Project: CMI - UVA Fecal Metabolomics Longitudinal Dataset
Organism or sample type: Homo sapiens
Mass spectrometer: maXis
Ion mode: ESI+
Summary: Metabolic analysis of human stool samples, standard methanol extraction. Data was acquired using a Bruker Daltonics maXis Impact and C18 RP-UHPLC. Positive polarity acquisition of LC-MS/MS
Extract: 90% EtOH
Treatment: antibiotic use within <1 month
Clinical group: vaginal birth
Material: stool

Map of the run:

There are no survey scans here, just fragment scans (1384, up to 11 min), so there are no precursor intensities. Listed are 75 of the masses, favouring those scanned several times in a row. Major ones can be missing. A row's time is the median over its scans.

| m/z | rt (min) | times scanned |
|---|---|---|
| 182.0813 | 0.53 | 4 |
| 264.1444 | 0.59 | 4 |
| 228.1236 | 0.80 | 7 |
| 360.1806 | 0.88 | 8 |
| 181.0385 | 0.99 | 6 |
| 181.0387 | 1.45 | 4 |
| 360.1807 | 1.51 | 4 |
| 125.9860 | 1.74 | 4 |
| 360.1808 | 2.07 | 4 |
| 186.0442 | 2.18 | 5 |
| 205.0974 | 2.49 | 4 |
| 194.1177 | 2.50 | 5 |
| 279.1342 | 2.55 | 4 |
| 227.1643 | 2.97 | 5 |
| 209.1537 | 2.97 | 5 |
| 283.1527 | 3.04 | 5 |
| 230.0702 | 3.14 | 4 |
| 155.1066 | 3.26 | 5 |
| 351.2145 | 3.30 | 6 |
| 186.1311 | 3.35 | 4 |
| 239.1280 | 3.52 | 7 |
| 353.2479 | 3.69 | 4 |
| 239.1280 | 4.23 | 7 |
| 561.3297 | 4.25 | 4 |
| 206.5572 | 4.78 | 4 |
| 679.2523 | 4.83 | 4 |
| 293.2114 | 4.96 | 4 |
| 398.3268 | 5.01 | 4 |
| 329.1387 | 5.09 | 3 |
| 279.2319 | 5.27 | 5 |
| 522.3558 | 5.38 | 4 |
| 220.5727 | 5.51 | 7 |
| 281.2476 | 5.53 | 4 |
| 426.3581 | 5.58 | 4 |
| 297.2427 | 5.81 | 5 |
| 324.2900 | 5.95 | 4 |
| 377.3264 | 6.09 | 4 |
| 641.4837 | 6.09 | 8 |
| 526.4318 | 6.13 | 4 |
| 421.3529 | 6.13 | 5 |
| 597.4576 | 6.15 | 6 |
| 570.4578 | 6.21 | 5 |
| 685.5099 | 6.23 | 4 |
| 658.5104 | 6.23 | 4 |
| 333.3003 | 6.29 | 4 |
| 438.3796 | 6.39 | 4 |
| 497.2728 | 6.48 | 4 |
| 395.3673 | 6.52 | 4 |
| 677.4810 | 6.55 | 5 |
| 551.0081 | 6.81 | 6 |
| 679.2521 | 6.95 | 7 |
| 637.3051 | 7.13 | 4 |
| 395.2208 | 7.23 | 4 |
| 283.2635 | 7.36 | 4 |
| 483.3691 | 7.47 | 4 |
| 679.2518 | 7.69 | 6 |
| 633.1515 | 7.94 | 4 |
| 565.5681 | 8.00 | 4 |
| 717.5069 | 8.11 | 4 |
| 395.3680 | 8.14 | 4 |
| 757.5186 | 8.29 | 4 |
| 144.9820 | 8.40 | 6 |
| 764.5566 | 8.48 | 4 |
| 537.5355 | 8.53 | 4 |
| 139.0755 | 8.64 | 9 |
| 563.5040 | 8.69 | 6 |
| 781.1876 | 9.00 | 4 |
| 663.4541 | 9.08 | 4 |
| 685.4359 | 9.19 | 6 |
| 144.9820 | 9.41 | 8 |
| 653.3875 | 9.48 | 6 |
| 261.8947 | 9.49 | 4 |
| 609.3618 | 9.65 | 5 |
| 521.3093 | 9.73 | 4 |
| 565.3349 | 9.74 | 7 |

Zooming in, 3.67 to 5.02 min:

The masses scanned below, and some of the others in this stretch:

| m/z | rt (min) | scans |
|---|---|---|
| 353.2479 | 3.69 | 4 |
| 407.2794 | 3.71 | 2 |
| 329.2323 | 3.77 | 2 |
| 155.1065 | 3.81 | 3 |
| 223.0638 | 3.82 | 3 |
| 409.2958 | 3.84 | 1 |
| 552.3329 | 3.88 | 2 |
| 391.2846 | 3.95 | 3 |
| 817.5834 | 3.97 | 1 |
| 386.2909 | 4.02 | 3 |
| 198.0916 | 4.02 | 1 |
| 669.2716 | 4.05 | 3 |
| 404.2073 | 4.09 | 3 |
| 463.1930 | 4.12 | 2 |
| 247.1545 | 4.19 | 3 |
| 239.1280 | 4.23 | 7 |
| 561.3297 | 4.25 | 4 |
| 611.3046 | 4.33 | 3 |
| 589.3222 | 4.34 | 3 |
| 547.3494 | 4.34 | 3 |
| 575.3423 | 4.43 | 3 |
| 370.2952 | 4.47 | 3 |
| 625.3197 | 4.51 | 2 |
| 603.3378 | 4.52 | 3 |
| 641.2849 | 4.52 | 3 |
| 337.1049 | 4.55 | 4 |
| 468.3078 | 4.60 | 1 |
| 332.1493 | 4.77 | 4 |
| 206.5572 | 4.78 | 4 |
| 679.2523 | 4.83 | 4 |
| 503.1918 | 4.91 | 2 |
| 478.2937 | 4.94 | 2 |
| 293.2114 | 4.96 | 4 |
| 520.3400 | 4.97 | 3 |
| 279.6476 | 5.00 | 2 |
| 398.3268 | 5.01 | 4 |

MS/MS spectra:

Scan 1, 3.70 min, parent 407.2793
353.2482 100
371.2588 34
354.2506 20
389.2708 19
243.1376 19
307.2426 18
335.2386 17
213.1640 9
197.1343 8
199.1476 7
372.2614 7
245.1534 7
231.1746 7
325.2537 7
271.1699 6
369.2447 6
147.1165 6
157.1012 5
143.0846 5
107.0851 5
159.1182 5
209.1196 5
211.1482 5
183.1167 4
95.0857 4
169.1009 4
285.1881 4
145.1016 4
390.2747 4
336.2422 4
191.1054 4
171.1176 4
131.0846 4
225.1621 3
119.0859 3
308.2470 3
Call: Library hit: 3-alpha-7-beta-12-keto; C24H38O5; [M+H]+; CC(CCC(=O)O)C1CCC2C3C(O)CC4CC(O)CCC4(C)C3CC(=O)C12C. Compound class: Lipids and lipid-like molecules > Steroids and steroid derivatives.
Peaks:
371.2588: C24H35O3+ loss of 2 H2O
353.2482: C24H33O2+ loss of 3 H2O
307.2426: C23H31+
245.1534: C16H21O2+
231.1746: C16H23O+
213.1640: C16H21+
211.1482: C16H19+
199.1476: C15H19+
183.1167: C14H15+
171.1176: C13H15+
169.1009: C13H13+
157.1012: C12H13+
147.1165: C11H15+
145.1016: C11H13+
143.0846: C11H11+
131.0846: C10H11+
119.0859: C9H11+
107.0851: C8H11+
95.0857: C7H11+

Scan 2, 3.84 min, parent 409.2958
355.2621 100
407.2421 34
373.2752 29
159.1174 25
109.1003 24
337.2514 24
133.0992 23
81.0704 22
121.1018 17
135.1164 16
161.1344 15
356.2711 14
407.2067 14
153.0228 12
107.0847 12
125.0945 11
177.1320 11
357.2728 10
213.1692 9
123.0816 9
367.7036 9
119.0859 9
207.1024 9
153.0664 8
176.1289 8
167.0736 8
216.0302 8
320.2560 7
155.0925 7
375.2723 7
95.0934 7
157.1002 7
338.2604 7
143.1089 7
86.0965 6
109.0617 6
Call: The ion is C24H41O5+. Likely class: Steroids and steroid derivatives.
Chance of each structure for C24H40O5 [M+H]+:
Muricholic acid, CC(CCC(=O)O)C1CCC2C3C(O)C(O)C4CC(O)CCC4(C)C3CCC12C (0.07)
CC(CCC(=O)O)C1CC(O)C2C3CCC4CC(O)CCC4(C)C3C(O)CC12C (0.03)
something else (0.90)
Peaks:
356.2711: C24H36O2+•
355.2621: C24H35O2+ loss of 3 H2O
337.2514: C24H33O+
207.1024: C12H15O3+
159.1174: C12H15+
157.1002: C12H13+
135.1164: C10H15+
121.1018: C9H13+
119.0859: C9H11+
109.1003: C8H13+
107.0847: C8H11+
81.0704: C6H9+

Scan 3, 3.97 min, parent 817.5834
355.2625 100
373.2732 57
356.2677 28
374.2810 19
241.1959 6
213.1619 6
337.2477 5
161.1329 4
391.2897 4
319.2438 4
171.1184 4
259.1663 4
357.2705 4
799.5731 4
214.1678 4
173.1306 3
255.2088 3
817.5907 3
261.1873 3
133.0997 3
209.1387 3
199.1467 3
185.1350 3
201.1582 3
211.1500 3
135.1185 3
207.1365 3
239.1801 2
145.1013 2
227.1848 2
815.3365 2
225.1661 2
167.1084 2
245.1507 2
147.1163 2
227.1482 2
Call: The ion is C48H81O10+.
Peaks:
817.5907: C48H81O10+ (precursor)
374.2810: C24H38O3+•
373.2732: C24H37O3+
355.2625: C24H35O2+
241.1959: C18H25+
161.1329: C12H17+

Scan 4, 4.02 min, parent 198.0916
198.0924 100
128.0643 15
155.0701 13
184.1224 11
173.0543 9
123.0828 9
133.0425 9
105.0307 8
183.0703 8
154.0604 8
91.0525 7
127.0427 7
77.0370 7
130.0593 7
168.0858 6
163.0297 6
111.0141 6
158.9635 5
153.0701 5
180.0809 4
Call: Tentative composition C13H12NO+. The call may need more than this one scan.

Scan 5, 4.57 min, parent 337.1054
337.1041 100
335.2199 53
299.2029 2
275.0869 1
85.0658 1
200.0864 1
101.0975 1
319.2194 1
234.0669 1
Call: Tentative composition C18H18NaO5+. Another ion of the same compound would help confirm this.

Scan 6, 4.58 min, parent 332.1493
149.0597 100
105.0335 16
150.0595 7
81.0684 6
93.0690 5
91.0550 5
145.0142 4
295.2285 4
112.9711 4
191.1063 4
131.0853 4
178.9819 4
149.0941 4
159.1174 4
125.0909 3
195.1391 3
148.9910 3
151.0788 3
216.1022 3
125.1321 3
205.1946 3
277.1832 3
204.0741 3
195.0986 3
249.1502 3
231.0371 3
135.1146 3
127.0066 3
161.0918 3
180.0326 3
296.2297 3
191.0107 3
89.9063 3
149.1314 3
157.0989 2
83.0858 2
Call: Tentative composition C18H22NO5+.
Peaks:
191.1063: C12H15O2+
149.0597: C9H9O2+
131.0853: C10H11+
105.0335: C7H5O+
93.0690: C7H9+
91.0550: C7H7+

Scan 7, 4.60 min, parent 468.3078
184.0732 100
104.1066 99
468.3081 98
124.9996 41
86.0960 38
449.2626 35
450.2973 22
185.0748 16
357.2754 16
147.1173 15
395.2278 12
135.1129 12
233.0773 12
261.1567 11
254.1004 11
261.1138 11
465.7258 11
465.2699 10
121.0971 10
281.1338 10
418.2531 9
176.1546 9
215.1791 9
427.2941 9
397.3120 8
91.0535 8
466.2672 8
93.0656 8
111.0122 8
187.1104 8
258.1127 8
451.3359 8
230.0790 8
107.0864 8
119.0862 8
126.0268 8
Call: LPC 14:0, C22H46NO7P, [M+H]+; lysophosphatidylcholine by its class-specific fragments.
Peaks:
468.3081: C22H47NO7P+ (precursor)
450.2973: C22H45NO6P+ loss of H2O
230.0790: C6H17NO6P+
215.1791: C16H23+
184.0732: C5H15NO4P+
147.1173: C11H15+
124.9996: C2H6O4P+
119.0862: C9H11+
107.0864: C8H11+
104.1066: C5H14NO+
91.0535: C7H7+
86.0960: C5H12N+

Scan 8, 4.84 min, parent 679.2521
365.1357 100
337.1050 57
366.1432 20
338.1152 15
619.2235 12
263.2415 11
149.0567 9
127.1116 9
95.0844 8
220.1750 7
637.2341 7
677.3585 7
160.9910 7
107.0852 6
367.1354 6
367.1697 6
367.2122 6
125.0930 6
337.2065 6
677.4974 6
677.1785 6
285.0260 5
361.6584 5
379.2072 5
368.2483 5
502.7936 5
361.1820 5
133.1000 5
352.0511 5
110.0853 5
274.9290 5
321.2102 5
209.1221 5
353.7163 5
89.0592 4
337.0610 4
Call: Low-mass fragments fit 127.1116 C8H15O+, 107.0852 C8H11+.

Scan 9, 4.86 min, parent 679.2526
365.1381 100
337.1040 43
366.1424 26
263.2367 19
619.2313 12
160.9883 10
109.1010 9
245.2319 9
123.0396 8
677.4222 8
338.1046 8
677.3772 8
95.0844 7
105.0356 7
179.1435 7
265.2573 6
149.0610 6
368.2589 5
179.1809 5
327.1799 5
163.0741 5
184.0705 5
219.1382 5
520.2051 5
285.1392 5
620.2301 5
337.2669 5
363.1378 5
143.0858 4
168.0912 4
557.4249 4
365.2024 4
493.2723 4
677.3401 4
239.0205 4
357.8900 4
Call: Mass differences fit C2H4O2 to 619.2313. Low-mass fragments fit 109.1010 C8H13+.

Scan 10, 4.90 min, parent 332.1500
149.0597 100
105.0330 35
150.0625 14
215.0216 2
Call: [M+NH4]+ of C18H18O5, probably Diethylene glycol dibenzoate, O=C(OCCOCCOC(=O)c1ccccc1)c1ccccc1. A better scan would help confirm this.
Chance of each structure for C18H18O5 [M+NH4]+:
Diethylene glycol dibenzoate, O=C(OCCOCCOC(=O)c1ccccc1)c1ccccc1 (0.78)
something else (0.22)
Peaks:
149.0597: C9H9O2+
105.0330: C7H5O+ benzoyl

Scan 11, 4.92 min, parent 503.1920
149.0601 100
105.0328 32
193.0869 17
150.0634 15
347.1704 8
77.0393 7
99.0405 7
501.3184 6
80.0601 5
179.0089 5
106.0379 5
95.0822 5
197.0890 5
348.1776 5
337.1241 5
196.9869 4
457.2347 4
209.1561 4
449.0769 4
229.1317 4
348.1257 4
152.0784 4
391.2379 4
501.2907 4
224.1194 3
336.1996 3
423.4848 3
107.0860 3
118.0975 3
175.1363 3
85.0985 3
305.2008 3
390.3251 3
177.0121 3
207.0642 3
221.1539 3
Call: C26H31O10+; most likely C26H30O10 as [M+H]+. No structure assigned. A better scan would help confirm this.
Chance of each structure for C26H30O10 [M+H]+:
O=C(CCC(=O)OCCOCCOC(=O)c1ccccc1)OCCOCCOC(=O)c1ccccc1 (in silico) (0.20)
something else (0.80)
Peaks:
149.0601: C9H9O2+
105.0328: C7H5O+
77.0393: C6H5+

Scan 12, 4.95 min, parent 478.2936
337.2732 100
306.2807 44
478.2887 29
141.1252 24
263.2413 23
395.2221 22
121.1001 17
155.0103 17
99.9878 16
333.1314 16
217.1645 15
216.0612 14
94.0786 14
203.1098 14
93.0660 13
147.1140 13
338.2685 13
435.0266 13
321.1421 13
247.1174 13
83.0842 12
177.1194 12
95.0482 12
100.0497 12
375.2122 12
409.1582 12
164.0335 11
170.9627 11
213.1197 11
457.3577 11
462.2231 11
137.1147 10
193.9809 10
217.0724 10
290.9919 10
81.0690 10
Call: Lipid: LPE 18:2 (C23H44NO7P, [M+H]+).
Peaks:
478.2887: C23H45NO7P+ (precursor)
395.2221: C21H34NO4P+•
338.2685: C20H36NO3+
337.2732: C21H37O3+
217.0724: C12H11NO3+•
164.0335: C8H6NO3+
155.0103: C3H8O5P+
95.0482: C6H7O+
81.0690: C6H9+

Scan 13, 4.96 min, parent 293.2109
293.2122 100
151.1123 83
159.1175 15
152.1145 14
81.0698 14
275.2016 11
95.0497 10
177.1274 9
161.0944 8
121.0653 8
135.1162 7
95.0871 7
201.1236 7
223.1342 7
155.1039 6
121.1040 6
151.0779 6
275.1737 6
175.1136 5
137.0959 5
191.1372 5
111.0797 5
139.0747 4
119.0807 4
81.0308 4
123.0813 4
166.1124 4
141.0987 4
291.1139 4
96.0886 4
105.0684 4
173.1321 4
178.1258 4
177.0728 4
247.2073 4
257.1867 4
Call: The ion is C18H29O3+.
Chance of each structure for C18H28O3 [M+H]+:
Mueggelone, CCC=CCC1OC1C=CC1CCCCCCCC(=O)O1 (0.14)
12,13(S)-EOTrE, CCC=CCC1OC1=CC=CCCCCCCCC(=O)O (0.08)
something else (0.78)
Peaks:
293.2122: C18H29O3+ (precursor)
177.1274: C12H17O+
173.1321: C13H17+
159.1175: C12H15+
151.1123: C10H15O+
139.0747: C8H11O2+
137.0959: C9H13O+
135.1162: C10H15+
123.0813: C8H11O+
121.0653: C8H9O+
111.0797: C7H11O+
95.0497: C6H7O+
81.0698: C6H9+

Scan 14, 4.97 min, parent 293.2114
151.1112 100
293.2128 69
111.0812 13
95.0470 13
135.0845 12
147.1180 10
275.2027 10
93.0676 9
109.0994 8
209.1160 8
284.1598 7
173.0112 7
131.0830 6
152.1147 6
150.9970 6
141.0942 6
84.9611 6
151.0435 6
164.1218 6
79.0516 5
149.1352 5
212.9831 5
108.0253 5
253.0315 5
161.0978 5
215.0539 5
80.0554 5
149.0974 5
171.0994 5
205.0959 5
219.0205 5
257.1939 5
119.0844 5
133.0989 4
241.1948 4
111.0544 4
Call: Low-mass fragments fit 151.1112 C10H15O+. Candidate ion formulas, none certain: C18H29O3+ 0.24.

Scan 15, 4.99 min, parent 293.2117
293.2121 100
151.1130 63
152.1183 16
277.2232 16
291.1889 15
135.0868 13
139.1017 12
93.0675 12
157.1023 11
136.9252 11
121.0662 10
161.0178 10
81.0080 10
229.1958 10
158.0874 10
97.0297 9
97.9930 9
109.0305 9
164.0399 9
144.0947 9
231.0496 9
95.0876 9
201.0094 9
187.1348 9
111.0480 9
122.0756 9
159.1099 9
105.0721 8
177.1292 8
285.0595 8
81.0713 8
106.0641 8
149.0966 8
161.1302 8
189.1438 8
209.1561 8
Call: The ion is C18H29O3+. A better scan would help confirm this.

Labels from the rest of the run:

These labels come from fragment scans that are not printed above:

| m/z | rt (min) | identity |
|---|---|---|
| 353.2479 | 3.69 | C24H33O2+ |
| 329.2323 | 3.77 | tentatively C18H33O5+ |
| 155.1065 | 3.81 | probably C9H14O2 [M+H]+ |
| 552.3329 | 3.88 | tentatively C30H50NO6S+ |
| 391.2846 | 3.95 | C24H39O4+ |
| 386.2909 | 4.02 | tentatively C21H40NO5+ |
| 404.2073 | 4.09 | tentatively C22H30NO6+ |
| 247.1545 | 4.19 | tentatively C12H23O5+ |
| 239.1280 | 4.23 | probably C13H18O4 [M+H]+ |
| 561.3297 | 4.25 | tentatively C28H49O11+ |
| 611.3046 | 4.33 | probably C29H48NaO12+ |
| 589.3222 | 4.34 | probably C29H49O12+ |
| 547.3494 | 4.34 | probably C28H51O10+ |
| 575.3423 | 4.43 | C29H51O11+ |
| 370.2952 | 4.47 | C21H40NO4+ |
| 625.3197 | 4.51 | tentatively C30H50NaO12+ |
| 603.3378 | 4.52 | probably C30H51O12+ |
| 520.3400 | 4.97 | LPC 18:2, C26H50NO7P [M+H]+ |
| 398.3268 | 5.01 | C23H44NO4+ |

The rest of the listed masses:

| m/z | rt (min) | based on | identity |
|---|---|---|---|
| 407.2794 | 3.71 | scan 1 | putatively 3-alpha-7-beta-12-keto, C24H38O5 [M+H]+ |
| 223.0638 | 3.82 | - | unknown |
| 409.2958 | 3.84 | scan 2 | C24H41O5+ |
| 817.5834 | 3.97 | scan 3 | C48H81O10+ |
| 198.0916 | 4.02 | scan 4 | tentatively C13H12NO+ |
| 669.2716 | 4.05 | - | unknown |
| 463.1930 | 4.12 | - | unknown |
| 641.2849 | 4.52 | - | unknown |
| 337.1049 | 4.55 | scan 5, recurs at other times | tentatively C18H18NaO5+ (perhaps background, or a peak's tail) |
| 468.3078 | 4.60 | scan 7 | LPC 14:0, C22H46NO7P [M+H]+ |
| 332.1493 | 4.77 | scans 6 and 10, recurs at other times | likely Diethylene glycol dibenzoate, C18H18O5 [M+NH4]+, usually a lab contaminant (perhaps background, or a peak's tail) |
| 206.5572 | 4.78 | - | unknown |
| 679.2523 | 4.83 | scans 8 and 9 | unknown |
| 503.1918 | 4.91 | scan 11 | probably C26H30O10 [M+H]+ |
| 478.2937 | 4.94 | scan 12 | LPE 18:2, C23H44NO7P [M+H]+ |
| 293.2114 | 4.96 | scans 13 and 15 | C18H29O3+ |
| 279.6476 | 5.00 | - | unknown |